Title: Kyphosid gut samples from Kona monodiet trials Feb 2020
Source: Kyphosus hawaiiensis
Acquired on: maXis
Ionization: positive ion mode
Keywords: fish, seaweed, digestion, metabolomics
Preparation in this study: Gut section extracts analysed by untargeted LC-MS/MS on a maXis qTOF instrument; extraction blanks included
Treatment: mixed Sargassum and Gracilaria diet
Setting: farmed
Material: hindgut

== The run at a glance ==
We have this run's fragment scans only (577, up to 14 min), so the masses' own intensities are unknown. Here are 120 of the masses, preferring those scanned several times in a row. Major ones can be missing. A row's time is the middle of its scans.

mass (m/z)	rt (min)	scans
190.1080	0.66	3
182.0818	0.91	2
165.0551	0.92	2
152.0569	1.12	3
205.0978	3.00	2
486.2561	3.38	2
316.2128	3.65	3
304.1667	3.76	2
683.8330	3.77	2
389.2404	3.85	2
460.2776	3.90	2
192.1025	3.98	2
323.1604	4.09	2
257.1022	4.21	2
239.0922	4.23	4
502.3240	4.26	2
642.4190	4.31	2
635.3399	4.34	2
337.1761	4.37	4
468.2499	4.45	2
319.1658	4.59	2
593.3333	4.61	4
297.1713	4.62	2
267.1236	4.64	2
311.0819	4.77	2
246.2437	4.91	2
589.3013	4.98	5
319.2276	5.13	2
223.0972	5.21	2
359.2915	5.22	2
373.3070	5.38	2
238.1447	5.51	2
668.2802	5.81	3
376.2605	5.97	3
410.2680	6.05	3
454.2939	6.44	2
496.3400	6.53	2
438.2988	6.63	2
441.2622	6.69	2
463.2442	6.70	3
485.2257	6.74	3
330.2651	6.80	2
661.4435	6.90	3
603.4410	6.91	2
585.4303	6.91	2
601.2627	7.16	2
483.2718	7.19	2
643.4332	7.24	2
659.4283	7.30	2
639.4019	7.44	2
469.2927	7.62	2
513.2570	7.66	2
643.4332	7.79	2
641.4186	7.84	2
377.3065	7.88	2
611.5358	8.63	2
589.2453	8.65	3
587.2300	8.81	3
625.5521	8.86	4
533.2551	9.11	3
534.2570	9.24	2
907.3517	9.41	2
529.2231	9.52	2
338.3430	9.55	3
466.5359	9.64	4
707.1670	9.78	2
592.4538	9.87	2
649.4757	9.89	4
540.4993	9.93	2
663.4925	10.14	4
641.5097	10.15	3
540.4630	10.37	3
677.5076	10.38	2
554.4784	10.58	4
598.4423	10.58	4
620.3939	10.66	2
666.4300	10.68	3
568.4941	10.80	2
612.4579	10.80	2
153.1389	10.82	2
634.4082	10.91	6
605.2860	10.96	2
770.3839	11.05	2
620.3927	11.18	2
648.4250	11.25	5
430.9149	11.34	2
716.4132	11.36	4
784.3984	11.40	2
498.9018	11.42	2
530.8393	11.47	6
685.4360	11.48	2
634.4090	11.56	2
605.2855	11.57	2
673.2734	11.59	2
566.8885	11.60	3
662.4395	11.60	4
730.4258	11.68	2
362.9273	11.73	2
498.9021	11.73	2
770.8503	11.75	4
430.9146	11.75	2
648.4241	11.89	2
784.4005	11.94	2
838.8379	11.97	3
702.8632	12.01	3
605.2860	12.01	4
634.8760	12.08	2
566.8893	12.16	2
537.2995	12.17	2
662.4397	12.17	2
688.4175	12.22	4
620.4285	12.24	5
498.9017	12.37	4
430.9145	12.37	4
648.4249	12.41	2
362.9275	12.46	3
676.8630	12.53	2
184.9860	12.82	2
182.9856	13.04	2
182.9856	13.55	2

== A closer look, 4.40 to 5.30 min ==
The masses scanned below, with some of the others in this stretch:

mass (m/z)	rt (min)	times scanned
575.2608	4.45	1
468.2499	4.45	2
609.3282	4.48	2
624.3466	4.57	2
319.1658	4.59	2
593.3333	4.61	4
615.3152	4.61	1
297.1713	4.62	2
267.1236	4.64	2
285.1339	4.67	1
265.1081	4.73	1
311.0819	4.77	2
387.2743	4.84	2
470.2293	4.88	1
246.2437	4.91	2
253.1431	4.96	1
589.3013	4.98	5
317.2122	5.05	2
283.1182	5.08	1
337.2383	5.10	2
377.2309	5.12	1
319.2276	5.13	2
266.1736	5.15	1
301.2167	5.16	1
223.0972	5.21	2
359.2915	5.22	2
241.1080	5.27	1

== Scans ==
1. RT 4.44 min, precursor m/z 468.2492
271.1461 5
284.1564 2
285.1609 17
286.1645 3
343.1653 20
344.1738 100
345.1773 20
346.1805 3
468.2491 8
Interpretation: Composition C26H34N3O5+; not identified further. May be an in-source fragment.
Assigned peaks: 343.1653 C19H23N2O4+; 344.1738 C19H24N2O4+•; 468.2491 C26H34N3O5+ (precursor)

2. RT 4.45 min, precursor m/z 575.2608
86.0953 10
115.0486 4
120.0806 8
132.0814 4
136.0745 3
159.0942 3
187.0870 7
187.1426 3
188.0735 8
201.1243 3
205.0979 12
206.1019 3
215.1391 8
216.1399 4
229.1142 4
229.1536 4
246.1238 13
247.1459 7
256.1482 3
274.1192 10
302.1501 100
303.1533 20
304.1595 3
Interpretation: Composition C30H35N6O6+; not identified further.
Assigned peaks: 120.0806 C8H10N+; 187.0870 C11H11N2O+; 205.0979 C11H13N2O2+; 215.1391 C10H19N2O3+; 229.1142 C5H17N4O6+; 246.1238 C13H16N3O2+; 274.1192 C14H16N3O3+; 302.1501 C16H20N3O3+

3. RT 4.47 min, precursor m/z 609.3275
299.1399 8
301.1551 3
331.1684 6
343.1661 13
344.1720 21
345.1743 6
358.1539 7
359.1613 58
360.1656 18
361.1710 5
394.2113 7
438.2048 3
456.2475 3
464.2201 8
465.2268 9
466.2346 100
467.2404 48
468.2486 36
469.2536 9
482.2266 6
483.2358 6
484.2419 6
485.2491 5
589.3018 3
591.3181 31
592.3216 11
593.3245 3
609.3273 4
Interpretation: C33H45N4O7+; most likely C33H44N4O7 as [M+H]+. No structure assigned.
Assigned peaks: 299.1399 C17H19N2O3+; 331.1684 C23H23O2+; 343.1661 C19H23N2O4+; 344.1720 C19H24N2O4+•; 358.1539 C22H20N3O2+; 359.1613 C19H23N2O5+; 394.2113 C23H28N3O3+; 464.2201 C31H30NO3+; 465.2268 C28H33O6+; 468.2486 C26H34N3O5+; 482.2266 C26H32N3O6+; 484.2419 C26H34N3O6+; 591.3181 C33H43N4O6+ loss of H2O; 609.3273 C33H45N4O7+ (precursor)

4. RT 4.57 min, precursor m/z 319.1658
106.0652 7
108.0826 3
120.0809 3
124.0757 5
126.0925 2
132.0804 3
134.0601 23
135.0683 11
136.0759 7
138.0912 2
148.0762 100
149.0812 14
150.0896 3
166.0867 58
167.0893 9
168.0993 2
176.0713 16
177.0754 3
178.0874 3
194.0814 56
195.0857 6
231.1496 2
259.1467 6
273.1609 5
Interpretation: C17H23N2O4+; most likely C17H22N2O4 as [M+H]+. No structure assigned.
Assigned peaks: 106.0652 C7H8N+; 124.0757 C7H10NO+; 134.0601 C8H8NO+; 135.0683 C8H9NO+•; 136.0759 C8H10NO+; 148.0762 C9H10NO+; 166.0867 C9H12NO2+; 176.0713 C10H10NO2+; 194.0814 C10H12NO3+

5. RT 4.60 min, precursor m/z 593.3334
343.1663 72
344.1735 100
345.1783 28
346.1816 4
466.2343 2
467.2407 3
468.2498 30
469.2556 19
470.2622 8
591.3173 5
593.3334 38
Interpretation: C33H45N4O6+; most likely C33H44N4O6 as [M+H]+. No structure assigned.
Assigned peaks: 343.1663 C19H23N2O4+; 344.1735 C19H24N2O4+•; 468.2498 C26H34N3O5+; 469.2556 C26H35N3O5+•; 593.3334 C33H45N4O6+ (precursor)
Possible structures for C33H44N4O6 [M+H]+ (probability): CCC1=C(C)C(=O)NC1CC1=NC(=Cc2[nH]c(CC3NC(=O)C(CC)C3C)c(C)c2CCC(=O)O)C(CCC(=O)O)=C1C (in silico), p=12%; CCC=C(C)C(Cc1[nH]c(C=C2N=C(CC3NC(=O)C(C)=C3CC)C(C)=C2CCC(=O)O)c(CCC(=O)O)c1C)NC=O, p=4%; not listed, p=84%

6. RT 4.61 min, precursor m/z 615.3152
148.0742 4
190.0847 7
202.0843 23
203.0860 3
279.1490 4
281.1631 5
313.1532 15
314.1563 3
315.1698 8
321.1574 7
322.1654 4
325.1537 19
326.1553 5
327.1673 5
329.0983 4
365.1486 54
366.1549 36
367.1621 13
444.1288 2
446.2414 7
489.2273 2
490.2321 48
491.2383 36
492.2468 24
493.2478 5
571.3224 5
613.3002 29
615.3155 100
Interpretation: Comes out with scan 5, and the two masses fit one molecule, C33H44N4O6, as [M+H]+ there and [M+Na]+ here. Tentatively Urobilinogen, CCC1=C(C)C(Cc2[nH]c(Cc3[nH]c(CC4NC(=O)C(C)=C4CC)c(C)c3CCC(=O)O)c(CCC(=O)O)c2C)NC1=O (C33H44N4O6, [M+Na]+).
Assigned peaks: 190.0847 C9H10N4O+•; 202.0843 C10H13NNaO2+; 279.1490 C18H19N2O+; 281.1631 C16H22N2NaO+; 315.1698 C18H23N2O3+; 321.1574 C18H22N2NaO2+; 322.1654 C17H24NO5+; 325.1537 C19H21N2O3+; 329.0983 C16H18NaO6+; 366.1549 C19H23N2NaO4+•; 571.3224 C32H44N4NaO4+ loss of CO2; 615.3155 C33H44N4NaO6+ (precursor)
Possible structures for C33H44N4O6 [M+Na]+ (probability): Urobilinogen, CCC1=C(C)C(Cc2[nH]c(Cc3[nH]c(CC4NC(=O)C(C)=C4CC)c(C)c3CCC(=O)O)c(CCC(=O)O)c2C)NC1=O, p=61%; CCC1=C(C)C(Cc2[nH]c(Cc3[nH]c(CC4NC(=O)C(CC)=C4C)c(C)c3CCC(=O)O)c(CCC(=O)O)c2C)NC1=O, p=5%; not listed, p=34%

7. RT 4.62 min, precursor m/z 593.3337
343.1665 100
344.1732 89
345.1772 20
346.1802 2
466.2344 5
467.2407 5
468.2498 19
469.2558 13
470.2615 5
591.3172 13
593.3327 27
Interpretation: Appears at about the same time as scan 6, and the two masses fit one molecule, C33H44N4O6, as [M+Na]+ there and [M+H]+ here. The ion is then C33H45N4O6+.
Assigned peaks: 343.1665 C19H23N2O4+; 344.1732 C19H24N2O4+•; 466.2344 C26H32N3O5+; 468.2498 C26H34N3O5+; 593.3327 C33H45N4O6+ (precursor)
Possible structures for C33H44N4O6 [M+H]+ (probability): CCC1=C(C)C(Cc2[nH]c(C=C3N=C(CC4NC(=O)C(C)C4CC)C(C)=C3CCC(=O)O)c(CCC(=O)O)c2C)NC1=O (in silico), p=16%; not listed, p=84%

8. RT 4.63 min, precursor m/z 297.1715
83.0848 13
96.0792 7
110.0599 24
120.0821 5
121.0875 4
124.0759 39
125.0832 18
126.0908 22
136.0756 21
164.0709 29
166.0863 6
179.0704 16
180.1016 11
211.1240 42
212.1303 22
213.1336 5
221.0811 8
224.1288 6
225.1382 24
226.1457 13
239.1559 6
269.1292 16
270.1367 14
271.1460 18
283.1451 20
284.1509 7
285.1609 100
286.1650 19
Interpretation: Low-mass fragments fit 136.0756 C8H10NO+, 124.0759 C7H10NO+, 110.0599 C6H8NO+, 83.0848 C6H11+. Commonly read as 136.0756 (tyrosine immonium), though other structures fit. No formula scored well. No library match.

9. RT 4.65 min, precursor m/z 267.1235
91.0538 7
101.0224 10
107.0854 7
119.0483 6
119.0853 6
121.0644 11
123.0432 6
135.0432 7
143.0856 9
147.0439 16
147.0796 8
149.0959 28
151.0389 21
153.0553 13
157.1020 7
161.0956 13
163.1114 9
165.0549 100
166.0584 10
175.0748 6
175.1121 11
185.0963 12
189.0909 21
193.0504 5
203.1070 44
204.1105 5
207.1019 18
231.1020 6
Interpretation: Composition C14H19O5+; not identified further.
Assigned peaks: 91.0538 C7H7+; 101.0224 C4H5O3+; 107.0854 C8H11+; 119.0483 C8H7O+; 119.0853 C9H11+; 121.0644 C8H9O+; 123.0432 C7H7O2+; 135.0432 C8H7O2+; 143.0856 C11H11+; 147.0439 C9H7O2+; 147.0796 C10H11O+; 149.0959 C10H13O+; 151.0389 C8H7O3+; 153.0553 C8H9O3+; 157.1020 C12H13+; 161.0956 C11H13O+; 163.1114 C11H15O+; 165.0549 C9H9O3+; 175.0748 C11H11O2+ loss of C3H8O3; 175.1121 C12H15O+ loss of C2H4O4; 185.0963 C13H13O+; 189.0909 C12H13O2+ loss of C2H6O3; 203.1070 C13H15O2+ loss of CH2O2 + H2O; 207.1019 C12H15O3+ loss of C2H4O2; 231.1020 C14H15O3+ loss of 2 H2O

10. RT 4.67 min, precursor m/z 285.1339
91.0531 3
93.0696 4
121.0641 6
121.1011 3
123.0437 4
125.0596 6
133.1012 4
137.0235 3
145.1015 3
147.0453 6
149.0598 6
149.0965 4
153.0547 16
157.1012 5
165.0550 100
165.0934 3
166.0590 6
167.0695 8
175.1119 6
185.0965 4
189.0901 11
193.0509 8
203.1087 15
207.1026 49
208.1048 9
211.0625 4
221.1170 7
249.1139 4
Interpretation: Tentatively Cc1c(CCCC(C)O)oc(CCC(=O)O)c1C(=O)O (C14H20O6, [M+H]+).
Assigned peaks: 121.0641 C8H9O+; 125.0596 C7H9O2+; 149.0598 C9H9O2+; 153.0547 C8H9O3+; 157.1012 C12H13+; 165.0550 C9H9O3+; 167.0695 C9H11O3+; 175.1119 C12H15O+; 189.0901 C12H13O2+; 221.1170 C13H17O3+ loss of CH2O2 + H2O
Possible structures for C14H20O6 [M+H]+ (probability): Cc1c(CCCC(C)O)oc(CCC(=O)O)c1C(=O)O, p=56%; not listed, p=44%

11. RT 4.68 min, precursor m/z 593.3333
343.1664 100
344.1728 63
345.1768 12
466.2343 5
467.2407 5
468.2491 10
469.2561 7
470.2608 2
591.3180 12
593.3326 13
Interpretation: Comes out with scan 6, and the two masses fit one molecule, C33H44N4O6, as [M+Na]+ there and [M+H]+ here. That would make the ion C33H45N4O6+.
Assigned peaks: 343.1664 C19H23N2O4+; 344.1728 C19H24N2O4+•; 466.2343 C26H32N3O5+; 468.2491 C26H34N3O5+; 593.3326 C33H45N4O6+ (precursor)
Possible structures for C33H44N4O6 [M+H]+ (probability): CCC1=C(C)C(=O)NC1CC1=NC(=Cc2[nH]c(CC3NC(=O)C(CC)C3C)c(C)c2CCC(=O)O)C(CCC(=O)O)=C1C (in silico), p=12%; CCC=C(C)C(Cc1[nH]c(C=C2N=C(CC3NC(=O)C(C)=C3CC)C(C)=C2CCC(=O)O)c(CCC(=O)O)c1C)NC=O, p=4%; not listed, p=84%

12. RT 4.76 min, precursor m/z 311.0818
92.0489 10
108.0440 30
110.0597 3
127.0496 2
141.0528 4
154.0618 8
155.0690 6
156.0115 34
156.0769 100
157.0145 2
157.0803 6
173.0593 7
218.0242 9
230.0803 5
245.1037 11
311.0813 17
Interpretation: Likely Sulfadimethoxine, COc1cc(NS(=O)(=O)c2ccc(N)cc2)nc(OC)n1 (C12H14N4O4S, [M+H]+).
Assigned peaks: 92.0489 C6H6N+ (*c1ccc(N)cc1); 108.0440 C6H6NO+; 154.0618 C6H8N3O2+ (*Nc1cc(OC)nc(OC)n1); 156.0115 C6H6NO2S+ (*S(=O)(=O)c1ccc(N)cc1); 156.0769 C6H10N3O2+ (*Nc1cc(OC)nc(OC)n1); 245.1037 C12H13N4O2+ loss of H2O2S; 311.0813 C12H15N4O4S+ (precursor)
Possible structures for C12H14N4O4S [M+H]+ (probability): Sulfadimethoxine, COc1cc(NS(=O)(=O)c2ccc(N)cc2)nc(OC)n1, p=79%; sulphamoprine, COc1cc(OC)nc(NS(=O)(=O)c2ccc(N)cc2)n1, p=9%; Sulfadoxine, COc1ncnc(NS(=O)(=O)c2ccc(N)cc2)c1OC, p=5%; not listed, p=7%

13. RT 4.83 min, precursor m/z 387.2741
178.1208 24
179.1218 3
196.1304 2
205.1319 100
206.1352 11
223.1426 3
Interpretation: Composition C20H36N4NaO2+; not identified further.
Assigned peaks: 178.1208 C9H17NNaO+; 205.1319 C10H18N2NaO+

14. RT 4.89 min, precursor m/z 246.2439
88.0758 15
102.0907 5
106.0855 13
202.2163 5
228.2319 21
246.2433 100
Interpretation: Composition C14H32NO2+; not identified further.
Assigned peaks: 202.2163 C12H28NO+ loss of C2H4O; 228.2319 C14H30NO+ loss of H2O; 246.2433 C14H32NO2+ (precursor)

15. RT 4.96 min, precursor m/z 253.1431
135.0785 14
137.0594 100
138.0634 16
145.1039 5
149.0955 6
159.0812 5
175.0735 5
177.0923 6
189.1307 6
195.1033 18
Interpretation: Ranked ion formulas (unconfirmed): C14H21O4+ 0.10. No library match.

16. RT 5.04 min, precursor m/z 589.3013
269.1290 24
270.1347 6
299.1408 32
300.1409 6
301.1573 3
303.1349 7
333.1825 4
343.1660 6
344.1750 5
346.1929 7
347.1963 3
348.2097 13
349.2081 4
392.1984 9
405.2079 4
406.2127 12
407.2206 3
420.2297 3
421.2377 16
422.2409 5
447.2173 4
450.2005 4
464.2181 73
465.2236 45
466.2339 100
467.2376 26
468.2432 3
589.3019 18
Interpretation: C33H41N4O6+; most likely C33H40N4O6 as [M+H]+. No structure assigned.
Assigned peaks: 269.1290 C16H17N2O2+; 299.1408 C20H17N3+•; 303.1349 C16H19N2O4+; 343.1660 C19H23N2O4+; 344.1750 C22H22N3O+; 348.2097 C24H28O2+•; 406.2127 C24H28N3O3+; 450.2005 C25H28N3O5+; 464.2181 C26H30N3O5+; 465.2236 C26H31N3O5+•; 466.2339 C26H32N3O5+; 589.3019 C33H41N4O6+ (precursor)
Possible structures for C33H40N4O6 [M+H]+ (probability): CC=C1C(=CC2=NC(=Cc3[nH]c(CC4NC(=O)C(CC)=C4C)c(C)c3CCC(=O)O)C(CCC(=O)O)=C2C)NC(=O)C1C (in silico), p=13%; not listed, p=87%

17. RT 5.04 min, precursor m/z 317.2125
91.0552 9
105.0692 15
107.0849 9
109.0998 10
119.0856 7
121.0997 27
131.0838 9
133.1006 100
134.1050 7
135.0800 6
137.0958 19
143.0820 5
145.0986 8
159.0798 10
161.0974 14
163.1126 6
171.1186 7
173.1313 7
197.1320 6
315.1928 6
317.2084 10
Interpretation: C20H29O3+; most likely C20H28O3 as [M+H]+. No structure assigned.
Assigned peaks: 105.0692 C8H9+; 107.0849 C8H11+; 119.0856 C9H11+; 133.1006 C10H13+; 135.0800 C9H11O+; 137.0958 C9H13O+; 159.0798 C11H11O+; 197.1320 C15H17+; 317.2084 C20H29O3+ (precursor)
Possible structures for C20H28O3 [M+H]+ (probability): hydroxyretinoate, CC(C=CC1=C(C)C(O)CCC1(C)C)=CC=CC(C)=CC(=O)O, p=26%; CC(C=C=C1C(C)(C)CC(O)CC1(C)O)=CC=CC(C)=CC=O, p=7%; 18-hydroxyretinoate, CC(C=CC1=C(CO)CCCC1(C)C)=CC=CC(C)=CC(=O)O, p=4%; CCC=CCC=CC=CC=CC1OC(=O)CCCC=CCC1O, p=4%; not listed, p=59%

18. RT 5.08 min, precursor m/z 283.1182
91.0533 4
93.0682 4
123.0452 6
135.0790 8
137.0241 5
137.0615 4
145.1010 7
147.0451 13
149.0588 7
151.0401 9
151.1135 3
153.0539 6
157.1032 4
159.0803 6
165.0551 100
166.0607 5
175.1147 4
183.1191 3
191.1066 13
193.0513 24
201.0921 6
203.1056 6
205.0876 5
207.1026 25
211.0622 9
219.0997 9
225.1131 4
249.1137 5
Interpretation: Composition C14H19O6+; not identified further.
Assigned peaks: 137.0241 C7H5O3+; 145.1010 C11H13+; 149.0588 C9H9O2+; 153.0539 C8H9O3+; 159.0803 C11H11O+; 165.0551 C9H9O3+; 191.1066 C12H15O2+ loss of C2H4O4; 203.1056 C13H15O2+ loss of CH4O4

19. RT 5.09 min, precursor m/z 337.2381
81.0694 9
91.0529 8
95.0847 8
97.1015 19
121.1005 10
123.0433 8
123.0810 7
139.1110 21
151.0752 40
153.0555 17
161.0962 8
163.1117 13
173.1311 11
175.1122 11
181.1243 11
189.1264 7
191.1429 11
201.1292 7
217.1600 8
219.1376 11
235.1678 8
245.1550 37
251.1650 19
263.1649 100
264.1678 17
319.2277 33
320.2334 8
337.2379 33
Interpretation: Composition C20H33O4+; not identified further.
Assigned peaks: 81.0694 C6H9+; 95.0847 C7H11+; 97.1015 C7H13+; 121.1005 C9H13+; 123.0433 C7H7O2+; 123.0810 C8H11O+; 139.1110 C9H15O+; 151.0752 C9H11O2+; 153.0555 C8H9O3+; 161.0962 C11H13O+; 163.1117 C11H15O+; 175.1122 C12H15O+; 189.1264 C13H17O+; 191.1429 C13H19O+; 219.1376 C14H19O2+; 251.1650 C15H23O3+ loss of C5H10O; 263.1649 C16H23O3+ loss of C4H10O; 319.2277 C20H31O3+ loss of H2O; 337.2379 C20H33O4+ (precursor)

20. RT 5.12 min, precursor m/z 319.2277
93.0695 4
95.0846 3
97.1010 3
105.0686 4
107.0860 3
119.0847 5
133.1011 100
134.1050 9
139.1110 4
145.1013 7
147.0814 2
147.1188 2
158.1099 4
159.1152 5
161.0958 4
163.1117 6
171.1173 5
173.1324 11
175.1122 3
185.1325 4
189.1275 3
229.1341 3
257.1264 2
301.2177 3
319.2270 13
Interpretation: Composition C20H31O3+; not identified further.
Assigned peaks: 93.0695 C7H9+; 119.0847 C9H11+; 133.1011 C10H13+; 145.1013 C11H13+; 163.1117 C11H15O+; 171.1173 C13H15+; 173.1324 C13H17+; 319.2270 C20H31O3+ (precursor)

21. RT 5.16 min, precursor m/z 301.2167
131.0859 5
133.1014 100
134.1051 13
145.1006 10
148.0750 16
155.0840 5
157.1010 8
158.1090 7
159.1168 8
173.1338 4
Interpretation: Composition C20H29O2+; not identified further.
Assigned peaks: 131.0859 C10H11+; 133.1014 C10H13+; 145.1006 C11H13+; 157.1010 C12H13+; 159.1168 C12H15+

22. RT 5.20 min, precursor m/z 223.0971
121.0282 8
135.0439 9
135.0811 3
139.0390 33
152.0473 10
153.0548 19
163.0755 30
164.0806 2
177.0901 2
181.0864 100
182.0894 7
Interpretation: Composition C12H15O4+; not identified further.
Assigned peaks: 121.0282 C7H5O2+; 135.0439 C8H7O2+ loss of C4H8O2; 139.0390 C7H7O3+ loss of C5H8O; 152.0473 C8H8O3+•; 153.0548 C8H9O3+ loss of C4H6O; 163.0755 C10H11O2+ loss of C2H4O2; 181.0864 C10H13O3+ loss of C2H2O

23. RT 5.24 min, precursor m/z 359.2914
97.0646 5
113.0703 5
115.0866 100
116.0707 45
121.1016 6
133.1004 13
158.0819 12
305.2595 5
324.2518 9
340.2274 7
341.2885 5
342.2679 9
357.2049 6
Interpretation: [M+H]+ of C19H38N2O4; a weak lead is 3-hydroxytetradecanoyl ornithine, CCCCCCCCCCCC(O)CC(=O)NC(CCCN)C(=O)O or something close to it.
Assigned peaks: 97.0646 C6H9O+; 113.0703 C5H9N2O+; 115.0866 C5H11N2O+; 116.0707 C5H10NO2+; 121.1016 C9H13+; 133.1004 C10H13+; 158.0819 C7H12NO3+; 305.2595 C19H33N2O+ loss of 3 H2O; 324.2518 C19H34NO3+ loss of H2O + NH3

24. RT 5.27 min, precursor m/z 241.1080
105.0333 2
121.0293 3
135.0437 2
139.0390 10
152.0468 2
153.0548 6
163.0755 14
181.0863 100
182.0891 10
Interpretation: Tentatively CMPF, CCCc1oc(CCC(=O)O)c(C(=O)O)c1C (C12H16O5, [M+H]+). Likely class: Fatty Acyls.
Assigned peaks: 139.0390 C7H7O3+; 153.0548 C8H9O3+ loss of C4H8O2; 163.0755 C10H11O2+ loss of C2H6O3; 181.0863 C10H13O3+ loss of C2H4O2
Possible structures for C12H16O5 [M+H]+ (probability): CMPF, CCCc1oc(CCC(=O)O)c(C(=O)O)c1C, p=68%; 3-methyl-5-carboxypropyl-2-furanpropanoic acid, Cc1cc(CCCC(=O)O)oc1CCC(=O)O, p=4%; not listed, p=28%

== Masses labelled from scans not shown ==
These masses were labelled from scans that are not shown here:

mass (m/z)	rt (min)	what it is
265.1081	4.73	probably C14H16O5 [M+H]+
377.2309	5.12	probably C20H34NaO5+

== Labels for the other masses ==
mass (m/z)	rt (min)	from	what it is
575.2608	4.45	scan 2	C30H35N6O6+
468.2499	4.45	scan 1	probably C26H34N3O5+
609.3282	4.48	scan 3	probably C33H44N4O7 [M+H]+
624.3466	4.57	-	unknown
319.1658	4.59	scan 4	probably C17H22N2O4 [M+H]+
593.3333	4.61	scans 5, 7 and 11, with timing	probably [M+H]+ of the molecule that gives 615.3152 (tentatively Urobilinogen)
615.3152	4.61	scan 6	tentatively Urobilinogen, C33H44N4O6 [M+Na]+
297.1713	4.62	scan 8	unknown
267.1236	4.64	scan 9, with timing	probably [M+H-H2O]+ of the molecule that gives 285.1339 (tentatively Cc1c(CCCC(C)O)oc(CCC(=O)O)c1C(=O)O)
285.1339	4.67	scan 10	tentatively Cc1c(CCCC(C)O)oc(CCC(=O)O)c1C(=O)O, C14H20O6 [M+H]+
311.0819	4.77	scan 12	likely Sulfadimethoxine, C12H14N4O4S [M+H]+, often an added standard
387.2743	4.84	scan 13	C20H36N4NaO2+
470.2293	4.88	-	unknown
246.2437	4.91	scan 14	C14H32NO2+
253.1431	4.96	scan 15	unknown
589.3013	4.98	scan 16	probably C33H40N4O6 [M+H]+
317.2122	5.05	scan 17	probably C20H28O3 [M+H]+
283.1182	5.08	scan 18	C14H19O6+
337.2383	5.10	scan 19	C20H33O4+
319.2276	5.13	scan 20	C20H31O3+
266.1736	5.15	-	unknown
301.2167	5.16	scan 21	C20H29O2+
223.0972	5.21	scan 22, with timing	probably [M+H-H2O]+ of the molecule that gives 241.1080 (tentatively CMPF)
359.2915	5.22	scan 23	tentatively 3-hydroxytetradecanoyl ornithine or an isomer, C19H38N2O4 [M+H]+
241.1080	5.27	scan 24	tentatively CMPF, C12H16O5 [M+H]+

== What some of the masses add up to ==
- At 4.61 min, 2 masses probably come from one molecule, tentatively Urobilinogen (C33H44N4O6): 615.3152 [M+Na]+ and 593.3333 [M+H]+.
- At 4.67 min, 2 masses probably come from one molecule, tentatively Cc1c(CCCC(C)O)oc(CCC(=O)O)c1C(=O)O (C14H20O6): 285.1339 [M+H]+ and 267.1236 [M+H-H2O]+.
- At 5.27 min, 2 masses probably come from one molecule, tentatively CMPF (C12H16O5): 241.1080 [M+H]+ and 223.0972 [M+H-H2O]+.